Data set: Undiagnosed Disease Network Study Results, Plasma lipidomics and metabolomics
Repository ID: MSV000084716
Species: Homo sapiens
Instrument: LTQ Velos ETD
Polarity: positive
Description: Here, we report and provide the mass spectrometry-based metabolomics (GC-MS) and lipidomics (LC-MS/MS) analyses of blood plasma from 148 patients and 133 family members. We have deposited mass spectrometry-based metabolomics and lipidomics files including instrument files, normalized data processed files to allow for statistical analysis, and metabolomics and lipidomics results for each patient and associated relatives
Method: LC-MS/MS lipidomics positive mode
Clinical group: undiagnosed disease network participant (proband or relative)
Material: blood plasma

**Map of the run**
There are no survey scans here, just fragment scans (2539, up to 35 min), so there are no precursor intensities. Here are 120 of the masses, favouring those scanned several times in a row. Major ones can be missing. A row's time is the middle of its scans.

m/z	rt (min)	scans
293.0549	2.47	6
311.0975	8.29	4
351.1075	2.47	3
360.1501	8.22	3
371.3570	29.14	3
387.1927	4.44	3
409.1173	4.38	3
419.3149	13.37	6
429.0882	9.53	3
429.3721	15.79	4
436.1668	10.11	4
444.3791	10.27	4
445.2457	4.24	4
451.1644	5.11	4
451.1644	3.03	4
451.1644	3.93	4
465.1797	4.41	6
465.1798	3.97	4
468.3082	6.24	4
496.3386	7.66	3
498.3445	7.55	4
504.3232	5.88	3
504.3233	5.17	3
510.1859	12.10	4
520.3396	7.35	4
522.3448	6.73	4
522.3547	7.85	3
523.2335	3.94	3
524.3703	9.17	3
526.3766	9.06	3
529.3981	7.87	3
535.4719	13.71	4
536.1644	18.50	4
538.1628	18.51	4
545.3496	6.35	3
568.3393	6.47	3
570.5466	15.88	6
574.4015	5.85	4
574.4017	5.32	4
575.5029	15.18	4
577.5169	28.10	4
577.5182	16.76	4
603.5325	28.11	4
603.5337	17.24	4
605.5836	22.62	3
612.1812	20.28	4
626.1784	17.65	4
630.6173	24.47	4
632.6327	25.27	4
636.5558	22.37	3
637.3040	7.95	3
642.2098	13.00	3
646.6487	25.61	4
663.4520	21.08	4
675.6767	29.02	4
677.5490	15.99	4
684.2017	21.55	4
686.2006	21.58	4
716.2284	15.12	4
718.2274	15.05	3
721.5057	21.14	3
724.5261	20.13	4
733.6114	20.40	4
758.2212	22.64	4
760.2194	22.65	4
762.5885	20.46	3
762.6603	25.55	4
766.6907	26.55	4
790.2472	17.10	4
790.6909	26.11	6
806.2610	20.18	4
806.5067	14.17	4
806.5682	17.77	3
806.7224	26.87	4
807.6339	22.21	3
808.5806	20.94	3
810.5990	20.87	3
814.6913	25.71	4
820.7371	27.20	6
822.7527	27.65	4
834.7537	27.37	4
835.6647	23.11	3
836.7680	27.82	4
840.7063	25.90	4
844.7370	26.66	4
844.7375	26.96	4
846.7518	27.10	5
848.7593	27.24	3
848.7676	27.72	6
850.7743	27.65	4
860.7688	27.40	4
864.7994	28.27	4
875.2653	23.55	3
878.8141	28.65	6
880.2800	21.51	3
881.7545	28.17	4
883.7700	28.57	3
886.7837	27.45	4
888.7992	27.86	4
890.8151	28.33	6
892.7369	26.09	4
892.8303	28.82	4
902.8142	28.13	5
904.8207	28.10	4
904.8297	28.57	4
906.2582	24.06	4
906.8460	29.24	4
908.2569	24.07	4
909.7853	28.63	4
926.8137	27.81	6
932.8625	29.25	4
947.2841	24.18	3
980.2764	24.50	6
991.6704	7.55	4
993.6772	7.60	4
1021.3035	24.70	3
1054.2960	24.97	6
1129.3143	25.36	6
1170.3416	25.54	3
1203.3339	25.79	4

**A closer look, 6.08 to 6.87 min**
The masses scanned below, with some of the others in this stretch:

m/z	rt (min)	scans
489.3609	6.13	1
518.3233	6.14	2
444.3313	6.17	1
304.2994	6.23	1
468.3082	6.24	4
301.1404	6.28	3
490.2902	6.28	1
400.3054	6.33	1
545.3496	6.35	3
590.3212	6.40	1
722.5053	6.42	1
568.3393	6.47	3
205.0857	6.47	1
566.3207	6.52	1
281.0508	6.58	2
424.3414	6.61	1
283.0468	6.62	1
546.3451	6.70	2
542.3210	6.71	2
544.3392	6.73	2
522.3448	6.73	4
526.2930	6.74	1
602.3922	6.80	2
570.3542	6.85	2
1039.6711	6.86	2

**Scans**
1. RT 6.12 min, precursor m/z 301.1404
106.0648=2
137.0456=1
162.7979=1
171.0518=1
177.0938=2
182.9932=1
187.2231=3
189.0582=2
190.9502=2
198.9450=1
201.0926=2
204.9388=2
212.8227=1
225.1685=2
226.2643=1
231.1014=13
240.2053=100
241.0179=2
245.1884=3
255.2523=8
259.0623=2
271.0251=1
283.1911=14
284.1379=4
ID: Composition C16H22NaO4+; not identified further. This ion alone may not settle the call. Much of the strong signal is not assigned to this ion.

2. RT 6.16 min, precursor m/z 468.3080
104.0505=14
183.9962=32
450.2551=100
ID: Composition C22H47NO7P+; not identified further. This scan alone may not settle the call. Much of the strong signal is not assigned to this ion.

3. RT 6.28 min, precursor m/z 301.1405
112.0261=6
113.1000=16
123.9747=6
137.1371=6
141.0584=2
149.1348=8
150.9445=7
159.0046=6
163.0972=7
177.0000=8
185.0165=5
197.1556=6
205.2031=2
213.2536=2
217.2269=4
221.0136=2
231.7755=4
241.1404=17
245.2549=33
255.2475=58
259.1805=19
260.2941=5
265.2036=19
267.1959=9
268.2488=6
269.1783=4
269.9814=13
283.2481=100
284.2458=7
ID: Best ion formula, uncertain: C16H22NaO4+.

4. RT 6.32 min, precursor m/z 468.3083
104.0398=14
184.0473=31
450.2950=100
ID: Best ion formula, uncertain: C22H47NO7P+. This scan alone may not settle the call.

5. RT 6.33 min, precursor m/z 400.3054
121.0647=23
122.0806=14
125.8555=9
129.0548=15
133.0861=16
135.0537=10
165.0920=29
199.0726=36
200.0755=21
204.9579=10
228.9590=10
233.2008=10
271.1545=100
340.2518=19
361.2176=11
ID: Best ion formula, uncertain: C22H42NO5+. This scan alone may not settle the call.
Candidates for C22H38O5 [M+NH4]+, with the chance of each:
misoprostol, CCCCC(C)(O)CC=CC1C(O)CC(=O)C1CCCCCCC(=O)OC: 0.21
none of these: 0.79
Fragment ions:
271.1545: C14H23O5+ (loss of C8H19N)
129.0548: C6H9O3+
122.0806: C4H12NO3+
121.0647: C8H9O+

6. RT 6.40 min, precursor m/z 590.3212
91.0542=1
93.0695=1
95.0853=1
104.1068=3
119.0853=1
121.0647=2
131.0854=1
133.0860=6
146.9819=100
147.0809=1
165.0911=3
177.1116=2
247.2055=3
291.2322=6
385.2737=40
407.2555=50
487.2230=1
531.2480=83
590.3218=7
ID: Likely the lipid LPC 22:6 (C30H50NO7P, [M+Na]+).
Fragment ions:
590.3218: precursor
531.2480: C27H41NaO7P+ (loss of C3H9N)
385.2737: C25H37O3+
291.2322: C19H31O2+
146.9819: C2H5NaO4P+

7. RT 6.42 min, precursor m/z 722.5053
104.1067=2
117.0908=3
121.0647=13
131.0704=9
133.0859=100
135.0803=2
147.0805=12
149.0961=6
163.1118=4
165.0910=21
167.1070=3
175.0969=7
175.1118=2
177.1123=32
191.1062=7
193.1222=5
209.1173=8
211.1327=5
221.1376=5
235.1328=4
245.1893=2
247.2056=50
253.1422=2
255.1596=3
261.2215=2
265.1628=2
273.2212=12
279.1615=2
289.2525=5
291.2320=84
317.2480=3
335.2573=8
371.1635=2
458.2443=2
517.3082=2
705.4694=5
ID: Tentatively CCCCCCCCCc1ccc(OCCOCCOCCOCCOCCOCCOCCOCCOCCOCCOCCO)cc1 or a related isomer (C37H68O12, [M+NH4]+). Likely class: Phenol ethers.
Candidates for C37H68O12 [M+NH4]+, with the chance of each:
CCCCCCCCCc1ccc(OCCOCCOCCOCCOCCOCCOCCOCCOCCOCCOCCO)cc1: 0.39
CCCCCCC(C)(C)c1ccc(OCCOCCOCCOCCOCCOCCOCCOCCOCCOCCOCCO)cc1: 0.05
CCC(C)CCC(CC)c1ccc(OCCOCCOCCOCCOCCOCCOCCOCCOCCOCCOCCO)cc1: 0.05
CCCCCC(C)(CC)c1ccc(OCCOCCOCCOCCOCCOCCOCCOCCOCCOCCOCCO)cc1: 0.04
none of these: 0.47
Fragment ions:
335.2573: C21H35O3+
291.2320: C19H31O2+
289.2525: C20H33O+
273.2212: C19H29O+
247.2056: C17H27O+
235.1328: C14H19O3+
221.1376: C10H21O5+
211.1327: C12H19O3+
209.1173: C12H17O3+
193.1222: C12H17O2+
191.1062: C12H15O2+
177.1123: C8H17O4+
175.0969: C8H15O4+
165.0910: C10H13O2+
149.0961: C10H13O+
147.0805: C10H11O+
133.0859: C6H13O3+
131.0704: C6H11O3+
121.0647: C8H9O+

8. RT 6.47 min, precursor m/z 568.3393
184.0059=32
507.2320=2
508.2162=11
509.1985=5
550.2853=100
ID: Elutes with scan 6, and the two masses fit one molecule, C30H50NO7P, as [M+Na]+ there and [M+H]+ here. So this ion is probably C30H51NO7P+.

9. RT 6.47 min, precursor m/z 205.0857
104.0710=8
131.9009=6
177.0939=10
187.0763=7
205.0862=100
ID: Best ion formula, uncertain: C12H13O3+.

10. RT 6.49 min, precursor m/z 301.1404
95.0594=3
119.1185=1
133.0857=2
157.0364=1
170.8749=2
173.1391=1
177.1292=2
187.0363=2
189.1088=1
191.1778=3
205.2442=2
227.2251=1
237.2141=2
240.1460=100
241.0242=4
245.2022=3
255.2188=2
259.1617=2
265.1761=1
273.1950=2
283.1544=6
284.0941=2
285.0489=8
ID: Composition C16H22NaO4+; not identified further. This ion alone may not settle the call. Much of the strong signal is not assigned to this ion.

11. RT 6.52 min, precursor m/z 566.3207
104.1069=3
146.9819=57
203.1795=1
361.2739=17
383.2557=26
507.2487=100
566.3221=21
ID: Likely the lipid LPC 20:4 (C28H50NO7P, [M+Na]+).
Fragment ions:
566.3221: precursor
507.2487: C25H41NaO7P+ (loss of C3H9N)
361.2739: C23H37O3+
146.9819: C2H5NaO4P+

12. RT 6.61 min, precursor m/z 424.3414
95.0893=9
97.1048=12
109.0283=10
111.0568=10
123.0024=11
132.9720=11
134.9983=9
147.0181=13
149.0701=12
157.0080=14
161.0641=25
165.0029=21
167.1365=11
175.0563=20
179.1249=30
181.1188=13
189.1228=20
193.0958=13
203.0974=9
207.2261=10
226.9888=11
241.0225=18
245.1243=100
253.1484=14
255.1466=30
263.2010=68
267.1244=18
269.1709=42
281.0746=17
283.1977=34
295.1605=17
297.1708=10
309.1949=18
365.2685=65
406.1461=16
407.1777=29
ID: Best ion formula, uncertain: C25H46NO4+. Much of the strong signal is not assigned to this ion.

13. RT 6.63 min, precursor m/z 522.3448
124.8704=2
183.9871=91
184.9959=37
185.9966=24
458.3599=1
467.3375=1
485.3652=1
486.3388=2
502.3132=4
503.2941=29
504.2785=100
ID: Best ion formula, uncertain: C26H51NO7P+. What was isolated is the M+2 isotope of that ion.

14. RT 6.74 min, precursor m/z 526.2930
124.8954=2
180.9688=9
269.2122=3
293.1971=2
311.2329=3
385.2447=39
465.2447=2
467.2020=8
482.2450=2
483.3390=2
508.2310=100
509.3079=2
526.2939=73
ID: Best ion formula, uncertain: C30H36N7O2+. This scan alone may not settle the call.

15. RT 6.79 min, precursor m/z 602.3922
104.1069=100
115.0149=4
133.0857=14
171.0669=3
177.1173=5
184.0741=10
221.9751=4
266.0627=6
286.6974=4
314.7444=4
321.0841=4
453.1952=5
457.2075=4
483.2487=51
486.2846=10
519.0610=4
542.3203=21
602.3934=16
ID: Fragments with one fitting formula: 133.0857 C6H13O3+, 104.1069 C5H14NO+. Commonly read as 104.1069 (choline), though other structures fit.

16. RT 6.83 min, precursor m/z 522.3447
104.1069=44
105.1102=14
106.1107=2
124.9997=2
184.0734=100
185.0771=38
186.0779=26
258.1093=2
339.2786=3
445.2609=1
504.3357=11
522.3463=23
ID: A weak lead: LPC 18:2, C26H50NO7P, [M+H]+. What was isolated is the M+2 isotope of that ion.

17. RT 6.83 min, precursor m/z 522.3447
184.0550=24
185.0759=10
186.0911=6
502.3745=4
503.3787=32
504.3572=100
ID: Best ion formula, uncertain: C26H51NO7P+. What was isolated is the M+2 isotope of that ion.

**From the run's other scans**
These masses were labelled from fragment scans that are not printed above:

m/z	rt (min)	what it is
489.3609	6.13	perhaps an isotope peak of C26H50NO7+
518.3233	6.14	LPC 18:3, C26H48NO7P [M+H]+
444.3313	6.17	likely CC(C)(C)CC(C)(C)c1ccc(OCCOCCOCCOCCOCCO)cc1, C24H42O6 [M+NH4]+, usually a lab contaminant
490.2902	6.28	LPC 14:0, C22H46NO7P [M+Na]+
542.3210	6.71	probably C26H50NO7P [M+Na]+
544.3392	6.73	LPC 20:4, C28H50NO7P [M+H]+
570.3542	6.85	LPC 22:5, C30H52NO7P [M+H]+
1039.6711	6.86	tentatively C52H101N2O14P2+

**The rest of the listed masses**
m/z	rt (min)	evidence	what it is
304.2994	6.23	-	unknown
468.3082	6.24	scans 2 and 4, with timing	probably [M+H]+ of the molecule that gives 490.2902 (LPC 14:0)
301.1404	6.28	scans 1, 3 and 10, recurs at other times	probably C16H22NaO4+ (the spectrum may be mixed) (perhaps background, or a peak's tail)
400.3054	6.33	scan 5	tentatively C22H42NO5+
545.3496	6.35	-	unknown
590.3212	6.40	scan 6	likely LPC 22:6, C30H50NO7P [M+Na]+
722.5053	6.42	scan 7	tentatively CCCCCCCCCc1ccc(OCCOCCOCCOCCOCCOCCOCCOCCOCCOCCOCCO)cc1 or an isomer, C37H68O12 [M+NH4]+, usually a lab contaminant
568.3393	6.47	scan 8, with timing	probably [M+H]+ of the molecule that gives 590.3212 (likely LPC 22:6)
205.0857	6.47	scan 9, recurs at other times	tentatively C12H13O3+ (perhaps background, or a peak's tail)
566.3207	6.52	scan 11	likely LPC 20:4, C28H50NO7P [M+Na]+
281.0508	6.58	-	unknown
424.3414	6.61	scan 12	tentatively C25H46NO4+ (the spectrum may be mixed)
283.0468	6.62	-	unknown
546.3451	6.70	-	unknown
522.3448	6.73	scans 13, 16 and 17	perhaps an isotope peak of C26H51NO7P+
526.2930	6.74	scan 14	tentatively C30H36N7O2+
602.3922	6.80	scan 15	unknown

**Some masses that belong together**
- At 6.28 min, 2 masses probably come from one molecule, LPC 14:0 (C22H46NO7P): 490.2902 [M+Na]+ and 468.3082 [M+H]+.
- At 6.40 min, 2 masses probably come from one molecule, likely LPC 22:6 (C30H50NO7P): 590.3212 [M+Na]+ and 568.3393 [M+H]+.